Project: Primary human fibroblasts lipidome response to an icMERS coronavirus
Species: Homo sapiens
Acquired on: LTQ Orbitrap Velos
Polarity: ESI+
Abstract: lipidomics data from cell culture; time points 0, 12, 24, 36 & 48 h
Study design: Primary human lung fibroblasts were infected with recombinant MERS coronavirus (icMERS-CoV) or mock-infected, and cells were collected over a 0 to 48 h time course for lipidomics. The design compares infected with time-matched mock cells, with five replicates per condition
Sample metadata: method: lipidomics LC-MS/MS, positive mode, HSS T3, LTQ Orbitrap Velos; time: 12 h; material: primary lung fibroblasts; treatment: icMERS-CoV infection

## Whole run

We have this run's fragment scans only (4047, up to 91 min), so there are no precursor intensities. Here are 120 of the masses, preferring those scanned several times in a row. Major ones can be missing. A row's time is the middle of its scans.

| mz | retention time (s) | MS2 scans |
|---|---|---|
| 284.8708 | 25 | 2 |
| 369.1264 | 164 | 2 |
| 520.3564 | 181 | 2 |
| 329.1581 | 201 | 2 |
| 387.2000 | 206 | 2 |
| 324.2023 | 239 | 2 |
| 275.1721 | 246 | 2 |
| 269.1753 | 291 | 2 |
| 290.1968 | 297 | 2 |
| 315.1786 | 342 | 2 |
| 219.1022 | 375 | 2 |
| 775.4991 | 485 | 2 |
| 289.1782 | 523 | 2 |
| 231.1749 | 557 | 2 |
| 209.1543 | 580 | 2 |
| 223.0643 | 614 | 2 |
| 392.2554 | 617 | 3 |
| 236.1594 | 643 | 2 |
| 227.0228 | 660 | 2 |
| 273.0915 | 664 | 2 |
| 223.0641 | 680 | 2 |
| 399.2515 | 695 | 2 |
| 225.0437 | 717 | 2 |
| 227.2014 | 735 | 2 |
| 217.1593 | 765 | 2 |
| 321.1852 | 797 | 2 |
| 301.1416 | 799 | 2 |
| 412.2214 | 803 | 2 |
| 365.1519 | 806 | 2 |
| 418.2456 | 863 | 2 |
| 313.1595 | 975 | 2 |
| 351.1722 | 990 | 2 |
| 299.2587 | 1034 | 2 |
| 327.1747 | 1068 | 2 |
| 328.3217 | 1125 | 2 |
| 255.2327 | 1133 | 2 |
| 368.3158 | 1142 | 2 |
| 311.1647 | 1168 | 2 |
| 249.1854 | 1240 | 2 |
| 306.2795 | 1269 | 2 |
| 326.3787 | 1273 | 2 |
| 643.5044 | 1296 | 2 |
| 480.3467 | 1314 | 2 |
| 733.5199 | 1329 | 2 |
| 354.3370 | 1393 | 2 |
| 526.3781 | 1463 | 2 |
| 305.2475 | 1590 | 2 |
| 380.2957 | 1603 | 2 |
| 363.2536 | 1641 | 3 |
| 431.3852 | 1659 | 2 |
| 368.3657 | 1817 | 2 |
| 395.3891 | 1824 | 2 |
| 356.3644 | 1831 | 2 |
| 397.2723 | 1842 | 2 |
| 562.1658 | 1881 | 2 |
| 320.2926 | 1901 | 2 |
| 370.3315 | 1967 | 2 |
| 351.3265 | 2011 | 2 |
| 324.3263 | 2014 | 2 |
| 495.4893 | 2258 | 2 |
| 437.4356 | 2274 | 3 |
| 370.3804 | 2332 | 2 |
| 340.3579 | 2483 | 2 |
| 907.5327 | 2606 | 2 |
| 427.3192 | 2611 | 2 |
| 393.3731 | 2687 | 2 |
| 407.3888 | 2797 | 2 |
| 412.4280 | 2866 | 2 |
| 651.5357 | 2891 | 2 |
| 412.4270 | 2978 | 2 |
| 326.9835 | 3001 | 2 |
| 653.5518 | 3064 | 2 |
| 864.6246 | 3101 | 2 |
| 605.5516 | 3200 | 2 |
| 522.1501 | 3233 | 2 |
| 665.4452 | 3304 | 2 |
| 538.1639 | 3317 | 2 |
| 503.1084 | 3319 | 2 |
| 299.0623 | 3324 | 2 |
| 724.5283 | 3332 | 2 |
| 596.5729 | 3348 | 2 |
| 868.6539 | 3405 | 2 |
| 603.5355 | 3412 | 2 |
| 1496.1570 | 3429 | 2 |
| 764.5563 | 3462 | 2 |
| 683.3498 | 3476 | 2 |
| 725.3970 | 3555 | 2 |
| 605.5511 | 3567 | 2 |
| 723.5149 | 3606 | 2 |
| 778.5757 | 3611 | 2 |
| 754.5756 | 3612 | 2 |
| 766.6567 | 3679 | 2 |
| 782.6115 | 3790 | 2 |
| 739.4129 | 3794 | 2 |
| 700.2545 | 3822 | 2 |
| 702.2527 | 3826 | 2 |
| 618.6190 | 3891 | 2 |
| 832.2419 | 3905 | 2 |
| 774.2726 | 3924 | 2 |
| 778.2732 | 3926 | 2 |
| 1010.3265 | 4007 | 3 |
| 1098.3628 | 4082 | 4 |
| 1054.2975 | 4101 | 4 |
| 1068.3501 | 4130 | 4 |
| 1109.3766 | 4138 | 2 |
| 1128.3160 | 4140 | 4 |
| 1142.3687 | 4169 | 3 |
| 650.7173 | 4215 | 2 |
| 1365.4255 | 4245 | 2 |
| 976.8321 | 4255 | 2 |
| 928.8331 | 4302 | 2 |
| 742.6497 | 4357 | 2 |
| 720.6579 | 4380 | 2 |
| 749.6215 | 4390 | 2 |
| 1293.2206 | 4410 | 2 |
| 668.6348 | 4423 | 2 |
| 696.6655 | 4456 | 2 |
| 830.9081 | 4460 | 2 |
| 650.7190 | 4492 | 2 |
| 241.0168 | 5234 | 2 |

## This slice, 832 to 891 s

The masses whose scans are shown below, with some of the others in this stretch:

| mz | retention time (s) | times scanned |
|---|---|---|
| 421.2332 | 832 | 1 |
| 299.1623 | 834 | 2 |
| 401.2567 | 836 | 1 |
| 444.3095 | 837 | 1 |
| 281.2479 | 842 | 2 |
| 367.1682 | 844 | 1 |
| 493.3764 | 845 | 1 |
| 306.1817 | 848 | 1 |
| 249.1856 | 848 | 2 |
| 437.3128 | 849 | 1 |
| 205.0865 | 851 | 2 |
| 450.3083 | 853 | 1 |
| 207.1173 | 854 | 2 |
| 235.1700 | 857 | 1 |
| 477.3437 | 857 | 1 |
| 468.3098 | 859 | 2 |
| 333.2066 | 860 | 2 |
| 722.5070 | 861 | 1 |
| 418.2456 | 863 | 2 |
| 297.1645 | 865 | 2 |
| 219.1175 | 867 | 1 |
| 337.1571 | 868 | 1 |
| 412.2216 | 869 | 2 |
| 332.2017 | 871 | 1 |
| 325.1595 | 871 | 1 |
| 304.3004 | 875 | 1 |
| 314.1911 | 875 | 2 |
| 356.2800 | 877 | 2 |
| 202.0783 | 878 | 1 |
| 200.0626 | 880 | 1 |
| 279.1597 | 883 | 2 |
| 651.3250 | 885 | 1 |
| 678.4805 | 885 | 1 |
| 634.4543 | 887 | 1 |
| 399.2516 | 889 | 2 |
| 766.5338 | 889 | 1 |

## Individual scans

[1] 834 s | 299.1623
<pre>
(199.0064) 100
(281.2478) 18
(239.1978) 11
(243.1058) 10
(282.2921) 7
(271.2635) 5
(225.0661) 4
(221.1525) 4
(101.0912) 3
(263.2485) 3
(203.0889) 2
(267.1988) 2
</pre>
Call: Ion formula C12H28O6P+; adduct and structure open. A better scan would help confirm this. Much of the strong signal is not assigned to this ion.

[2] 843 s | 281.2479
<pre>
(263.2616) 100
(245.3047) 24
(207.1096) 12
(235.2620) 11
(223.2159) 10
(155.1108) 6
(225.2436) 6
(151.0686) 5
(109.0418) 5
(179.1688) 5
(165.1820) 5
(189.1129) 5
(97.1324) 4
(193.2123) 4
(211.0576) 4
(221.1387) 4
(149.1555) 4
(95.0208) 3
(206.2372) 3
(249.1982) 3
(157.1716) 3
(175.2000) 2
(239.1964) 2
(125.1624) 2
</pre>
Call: Ion formula C18H33O2+; adduct and structure open. A better scan would help confirm this. Much of the strong signal is not assigned to this ion.

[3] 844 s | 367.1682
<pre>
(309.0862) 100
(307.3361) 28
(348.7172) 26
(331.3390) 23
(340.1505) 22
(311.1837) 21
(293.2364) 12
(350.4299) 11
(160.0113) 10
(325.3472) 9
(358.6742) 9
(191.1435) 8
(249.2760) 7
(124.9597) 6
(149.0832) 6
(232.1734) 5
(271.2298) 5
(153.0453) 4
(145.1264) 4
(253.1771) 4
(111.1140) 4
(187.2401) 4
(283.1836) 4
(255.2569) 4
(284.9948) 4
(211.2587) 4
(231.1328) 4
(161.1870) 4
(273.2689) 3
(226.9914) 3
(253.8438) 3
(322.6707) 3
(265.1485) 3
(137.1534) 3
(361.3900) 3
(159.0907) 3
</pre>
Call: Ion formula probably C24H24NaO2+. This ion alone may not settle the call. Much of the strong signal is not assigned to this ion.

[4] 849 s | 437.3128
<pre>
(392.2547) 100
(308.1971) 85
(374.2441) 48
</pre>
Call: Ion formula probably C23H41N4O4+. Estimated probability 0.54.
Assigned peaks: m/z 392.2547 C21H34N3O4+ (C2H7N lost); m/z 374.2441 C21H32N3O3+; m/z 308.1971 C16H26N3O3+ (C7H15NO lost)

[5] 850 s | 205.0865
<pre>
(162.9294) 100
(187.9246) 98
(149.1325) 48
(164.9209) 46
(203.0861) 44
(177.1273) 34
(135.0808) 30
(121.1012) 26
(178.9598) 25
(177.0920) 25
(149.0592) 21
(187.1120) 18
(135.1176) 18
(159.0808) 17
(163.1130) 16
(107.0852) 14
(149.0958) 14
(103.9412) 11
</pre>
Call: Ion formula probably C12H13O3+. The call may need more than this one scan.

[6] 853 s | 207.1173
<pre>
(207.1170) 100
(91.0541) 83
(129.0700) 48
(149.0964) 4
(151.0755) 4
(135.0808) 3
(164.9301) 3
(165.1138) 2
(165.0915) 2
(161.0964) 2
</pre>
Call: Ion formula probably C16H15+. Estimated probability 0.51.
Assigned peaks: m/z 207.1170 C16H15+ precursor; m/z 129.0700 C10H9+ (C6H6 lost); m/z 91.0541 C7H7+ (C9H8 lost)

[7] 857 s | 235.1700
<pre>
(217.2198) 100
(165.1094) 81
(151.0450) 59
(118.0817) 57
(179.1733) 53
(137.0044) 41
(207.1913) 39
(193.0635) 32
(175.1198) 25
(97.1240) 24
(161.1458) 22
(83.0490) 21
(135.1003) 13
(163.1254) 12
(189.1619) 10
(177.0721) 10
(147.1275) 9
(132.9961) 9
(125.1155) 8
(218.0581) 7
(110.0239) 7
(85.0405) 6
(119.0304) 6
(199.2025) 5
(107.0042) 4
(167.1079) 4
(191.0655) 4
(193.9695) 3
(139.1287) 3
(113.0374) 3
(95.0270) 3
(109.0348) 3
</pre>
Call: Ion formula probably C15H23O2+. A better scan would help confirm this. Much of the strong signal is not assigned to this ion.

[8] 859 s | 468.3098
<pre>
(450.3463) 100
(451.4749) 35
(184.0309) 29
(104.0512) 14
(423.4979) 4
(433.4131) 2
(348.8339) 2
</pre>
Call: Ion formula C22H47NO7P+; adduct and structure open. A better scan would help confirm this. Much of the strong signal is not assigned to this ion.

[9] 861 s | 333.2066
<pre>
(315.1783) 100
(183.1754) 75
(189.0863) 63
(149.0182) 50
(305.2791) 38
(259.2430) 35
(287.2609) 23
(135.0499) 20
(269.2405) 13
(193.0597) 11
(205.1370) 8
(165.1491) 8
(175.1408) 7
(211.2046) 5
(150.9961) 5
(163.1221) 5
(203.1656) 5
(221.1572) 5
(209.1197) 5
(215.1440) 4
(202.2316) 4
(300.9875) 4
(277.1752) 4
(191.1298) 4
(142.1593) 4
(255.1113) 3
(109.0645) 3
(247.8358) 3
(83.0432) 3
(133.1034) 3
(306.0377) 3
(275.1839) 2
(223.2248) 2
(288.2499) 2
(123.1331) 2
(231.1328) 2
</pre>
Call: Ion formula probably C20H29O4+. Much of the strong signal is not assigned to this ion.

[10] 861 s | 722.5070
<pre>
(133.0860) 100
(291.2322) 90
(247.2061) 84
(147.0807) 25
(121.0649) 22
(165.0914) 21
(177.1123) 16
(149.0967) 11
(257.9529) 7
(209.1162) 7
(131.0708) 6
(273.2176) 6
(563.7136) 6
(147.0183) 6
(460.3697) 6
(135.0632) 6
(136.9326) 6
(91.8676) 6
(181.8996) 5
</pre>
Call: Tentatively CCCCCCCCCc1ccc(OCCOCCOCCOCCOCCOCCOCCOCCOCCOCCOCCO)cc1 or a related isomer (C37H68O12, [M+NH4]+). Estimated probability 0.52. Likely class: Phenol ethers.
Assigned peaks: m/z 291.2322 C19H31O2+; m/z 247.2061 C17H27O+; m/z 177.1123 C8H17O4+; m/z 165.0914 C10H13O2+; m/z 149.0967 C10H13O+; m/z 147.0807 C10H11O+; m/z 133.0860 C6H13O3+; m/z 131.0708 C6H11O3+; m/z 121.0649 C8H9O+
Chance of each structure for C37H68O12 [M+NH4]+: CCCCCCCCCc1ccc(OCCOCCOCCOCCOCCOCCOCCOCCOCCOCCOCCO)cc1: 39%; CCCCCCC(C)(C)c1ccc(OCCOCCOCCOCCOCCOCCOCCOCCOCCOCCOCCO)cc1: 5%; CCC(C)CCC(CC)c1ccc(OCCOCCOCCOCCOCCOCCOCCOCCOCCOCCOCCO)cc1: 5%; CCCCCC(C)(CC)c1ccc(OCCOCCOCCOCCOCCOCCOCCOCCOCCOCCOCCO)cc1: 4%; not listed: 47%

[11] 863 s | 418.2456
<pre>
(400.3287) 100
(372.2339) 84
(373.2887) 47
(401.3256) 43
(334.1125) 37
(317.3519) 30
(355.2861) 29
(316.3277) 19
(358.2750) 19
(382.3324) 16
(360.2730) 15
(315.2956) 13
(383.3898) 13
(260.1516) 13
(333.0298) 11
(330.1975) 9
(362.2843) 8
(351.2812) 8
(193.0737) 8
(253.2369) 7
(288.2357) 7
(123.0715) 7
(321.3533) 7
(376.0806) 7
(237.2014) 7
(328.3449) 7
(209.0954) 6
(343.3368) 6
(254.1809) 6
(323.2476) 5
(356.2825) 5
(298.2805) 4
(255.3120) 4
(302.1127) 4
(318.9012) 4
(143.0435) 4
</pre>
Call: Ion formula C21H32N5O4+; adduct and structure open. A better scan would help confirm this. Much of the strong signal is not assigned to this ion.

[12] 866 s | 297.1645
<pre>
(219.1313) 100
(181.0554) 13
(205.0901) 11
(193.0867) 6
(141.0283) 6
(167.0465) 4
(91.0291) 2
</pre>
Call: Ion formula C23H21+; adduct and structure open. A better scan would help confirm this. Much of the strong signal is not assigned to this ion.

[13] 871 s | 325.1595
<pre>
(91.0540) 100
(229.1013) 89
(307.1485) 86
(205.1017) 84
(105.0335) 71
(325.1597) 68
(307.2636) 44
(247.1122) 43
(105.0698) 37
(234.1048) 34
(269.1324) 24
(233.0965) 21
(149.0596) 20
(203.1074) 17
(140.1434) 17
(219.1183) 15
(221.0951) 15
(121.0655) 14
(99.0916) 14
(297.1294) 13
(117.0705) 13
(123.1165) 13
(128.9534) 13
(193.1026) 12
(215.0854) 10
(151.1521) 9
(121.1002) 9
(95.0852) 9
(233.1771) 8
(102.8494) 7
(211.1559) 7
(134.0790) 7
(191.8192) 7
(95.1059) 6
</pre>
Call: Ion formula probably C24H21O+. Estimated probability 0.78.
Assigned peaks: m/z 325.1597 C24H21O+ precursor; m/z 307.1485 C24H19+ (H2O lost); m/z 269.1324 C21H17+ (C3H4O lost); m/z 247.1122 C18H15O+ (C6H6 lost); m/z 234.1048 C17H14O+•; m/z 233.0965 C17H13O+ (C7H8 lost); m/z 229.1013 C18H13+ (C6H8O lost); m/z 215.0854 C17H11+ (C7H10O lost); m/z 205.1017 C16H13+ (C8H8O lost); m/z 121.0655 C8H9O+; m/z 117.0705 C9H9+; m/z 105.0698 C8H9+; m/z 105.0335 C7H5O+; m/z 95.0852 C7H11+; m/z 91.0540 C7H7+

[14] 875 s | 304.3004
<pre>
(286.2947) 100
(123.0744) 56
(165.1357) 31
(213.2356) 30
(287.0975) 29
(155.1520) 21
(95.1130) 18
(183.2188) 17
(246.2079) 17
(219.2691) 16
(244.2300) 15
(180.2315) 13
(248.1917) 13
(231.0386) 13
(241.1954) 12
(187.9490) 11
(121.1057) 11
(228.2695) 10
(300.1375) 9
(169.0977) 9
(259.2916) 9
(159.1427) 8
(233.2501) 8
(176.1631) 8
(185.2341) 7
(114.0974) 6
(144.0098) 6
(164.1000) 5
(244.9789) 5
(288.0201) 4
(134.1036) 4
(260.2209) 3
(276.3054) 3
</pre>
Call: Ion formula probably C21H38N+. Much of the strong signal is not assigned to this ion.

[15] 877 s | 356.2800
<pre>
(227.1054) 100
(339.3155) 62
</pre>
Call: Ion formula C20H38NO4+; adduct and structure open. A better scan would help confirm this. Much of the strong signal is not assigned to this ion.

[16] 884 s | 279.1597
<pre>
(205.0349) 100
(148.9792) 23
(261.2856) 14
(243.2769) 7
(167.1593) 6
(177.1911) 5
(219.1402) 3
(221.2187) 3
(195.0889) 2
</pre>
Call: Ion formula C16H23O4+; adduct and structure open. A better scan would help confirm this. Much of the strong signal is not assigned to this ion.

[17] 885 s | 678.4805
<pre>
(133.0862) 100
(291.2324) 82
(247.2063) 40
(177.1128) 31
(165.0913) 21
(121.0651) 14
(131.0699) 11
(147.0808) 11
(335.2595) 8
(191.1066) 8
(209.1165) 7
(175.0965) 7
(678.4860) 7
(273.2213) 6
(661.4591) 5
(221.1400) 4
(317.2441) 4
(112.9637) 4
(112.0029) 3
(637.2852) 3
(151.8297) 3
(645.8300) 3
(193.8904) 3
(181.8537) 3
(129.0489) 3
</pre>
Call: Tentatively CCCCCCCCCc1ccc(OCCOCCOCCOCCOCCOCCOCCOCCOCCOCCO)cc1 or a related isomer (C35H64O11, [M+NH4]+). Estimated probability 0.52. Likely class: Phenol ethers.
Assigned peaks: m/z 678.4860 C35H68NO11+ precursor; m/z 335.2595 C21H35O3+; m/z 291.2324 C19H31O2+; m/z 273.2213 C19H29O+; m/z 247.2063 C17H27O+; m/z 209.1165 C12H17O3+; m/z 191.1066 C12H15O2+; m/z 177.1128 C8H17O4+; m/z 175.0965 C8H15O4+; m/z 165.0913 C10H13O2+; m/z 147.0808 C10H11O+; m/z 133.0862 C6H13O3+; m/z 131.0699 C6H11O3+; m/z 121.0651 C8H9O+
Chance of each structure for C35H64O11 [M+NH4]+: CCCCCCCCCc1ccc(OCCOCCOCCOCCOCCOCCOCCOCCOCCOCCO)cc1: 34%; CC(C)CC(C)CC(C)c1ccc(OCCOCCOCCOCCOCCOCCOCCOCCOCCOCCO)cc1: 6%; CCC(C)CCC(CC)c1ccc(OCCOCCOCCOCCOCCOCCOCCOCCOCCOCCO)cc1: 6%; CCCCCCC(C)(C)c1ccc(OCCOCCOCCOCCOCCOCCOCCOCCOCCOCCO)cc1: 4%; CC(C)CCCCCCc1ccc(OCCOCCOCCOCCOCCOCCOCCOCCOCCOCCO)cc1: 3%; not listed: 47%

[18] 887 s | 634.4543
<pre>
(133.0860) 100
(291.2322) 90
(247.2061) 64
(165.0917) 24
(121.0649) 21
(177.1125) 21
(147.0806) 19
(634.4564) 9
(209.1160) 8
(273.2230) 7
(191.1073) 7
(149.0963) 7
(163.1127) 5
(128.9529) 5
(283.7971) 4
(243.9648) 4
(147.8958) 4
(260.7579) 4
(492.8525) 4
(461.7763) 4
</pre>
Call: Tentatively Nonoxynol-9, CCCCCCCCCc1ccc(OCCOCCOCCOCCOCCOCCOCCOCCOCCO)cc1 (C33H60O10, [M+NH4]+). Estimated probability 0.66. Likely class: Phenol ethers.
Assigned peaks: m/z 634.4564 C33H64NO10+ precursor; m/z 291.2322 C19H31O2+; m/z 247.2061 C17H27O+; m/z 191.1073 C12H15O2+; m/z 177.1125 C8H17O4+; m/z 165.0917 C10H13O2+; m/z 163.1127 C11H15O+; m/z 149.0963 C10H13O+; m/z 147.0806 C10H11O+; m/z 133.0860 C6H13O3+; m/z 121.0649 C8H9O+
Chance of each structure for C33H60O10 [M+NH4]+: Nonoxynol-9, CCCCCCCCCc1ccc(OCCOCCOCCOCCOCCOCCOCCOCCOCCO)cc1: 66%; CCC(C)CC(C)(CC)c1ccc(OCCOCCOCCOCCOCCOCCOCCOCCOCCO)cc1: 6%; CCC(C)CCC(CC)c1ccc(OCCOCCOCCOCCOCCOCCOCCOCCOCCO)cc1: 5%; CCCCCCC(C)(C)c1ccc(OCCOCCOCCOCCOCCOCCOCCOCCOCCO)cc1: 4%; not listed: 19%

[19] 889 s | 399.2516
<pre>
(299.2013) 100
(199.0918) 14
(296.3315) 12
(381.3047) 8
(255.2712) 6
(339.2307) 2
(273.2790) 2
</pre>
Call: Ion formula C18H40O7P+; adduct and structure open. A better scan would help confirm this. Much of the strong signal is not assigned to this ion.

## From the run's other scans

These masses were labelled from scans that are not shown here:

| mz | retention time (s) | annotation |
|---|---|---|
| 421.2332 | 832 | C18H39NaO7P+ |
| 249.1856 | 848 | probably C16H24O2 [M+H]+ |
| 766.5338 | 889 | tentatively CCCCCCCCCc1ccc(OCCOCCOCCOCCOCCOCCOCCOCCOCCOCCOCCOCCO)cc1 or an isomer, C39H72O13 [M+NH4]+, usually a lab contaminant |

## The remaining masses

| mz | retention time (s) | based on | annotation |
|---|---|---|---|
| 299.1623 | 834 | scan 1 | probably C12H28O6P+ (the spectrum may be mixed) |
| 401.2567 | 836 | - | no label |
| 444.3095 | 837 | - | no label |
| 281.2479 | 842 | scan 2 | probably C18H33O2+ (the spectrum may be mixed) |
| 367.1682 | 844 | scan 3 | tentatively C24H24NaO2+ (the spectrum may be mixed) |
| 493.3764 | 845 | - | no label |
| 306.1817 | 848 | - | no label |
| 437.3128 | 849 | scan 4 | tentatively C23H41N4O4+ |
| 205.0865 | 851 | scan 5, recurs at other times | tentatively C12H13O3+ (perhaps background, or a peak's tail) |
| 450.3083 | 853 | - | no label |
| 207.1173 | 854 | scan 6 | tentatively C16H15+ |
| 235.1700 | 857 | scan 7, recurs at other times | tentatively C15H23O2+ (the spectrum may be mixed) (perhaps background, or a peak's tail) |
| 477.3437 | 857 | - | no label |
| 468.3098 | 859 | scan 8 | probably C22H47NO7P+ (the spectrum may be mixed) |
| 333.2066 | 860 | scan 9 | tentatively C20H29O4+ (the spectrum may be mixed) |
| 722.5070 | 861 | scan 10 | tentatively CCCCCCCCCc1ccc(OCCOCCOCCOCCOCCOCCOCCOCCOCCOCCOCCO)cc1 or an isomer, C37H68O12 [M+NH4]+, usually a lab contaminant |
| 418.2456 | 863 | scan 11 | probably C21H32N5O4+ (the spectrum may be mixed) |
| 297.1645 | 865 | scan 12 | probably C23H21+ (the spectrum may be mixed) |
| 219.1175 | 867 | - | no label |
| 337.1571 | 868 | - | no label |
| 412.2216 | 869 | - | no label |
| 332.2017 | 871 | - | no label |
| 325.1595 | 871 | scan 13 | tentatively C24H21O+ |
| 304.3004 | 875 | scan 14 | tentatively C21H38N+ (the spectrum may be mixed) |
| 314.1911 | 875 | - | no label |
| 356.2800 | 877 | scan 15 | probably C20H38NO4+ (the spectrum may be mixed) |
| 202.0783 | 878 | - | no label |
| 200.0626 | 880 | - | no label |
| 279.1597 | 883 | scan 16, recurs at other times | probably C16H23O4+ (the spectrum may be mixed) (perhaps background, or a peak's tail) |
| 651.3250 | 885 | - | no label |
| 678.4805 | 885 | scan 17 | tentatively CCCCCCCCCc1ccc(OCCOCCOCCOCCOCCOCCOCCOCCOCCOCCO)cc1 or an isomer, C35H64O11 [M+NH4]+, usually a lab contaminant |
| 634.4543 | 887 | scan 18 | tentatively Nonoxynol-9, C33H60O10 [M+NH4]+, usually a lab contaminant |
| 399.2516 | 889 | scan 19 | probably C18H40O7P+ (the spectrum may be mixed) |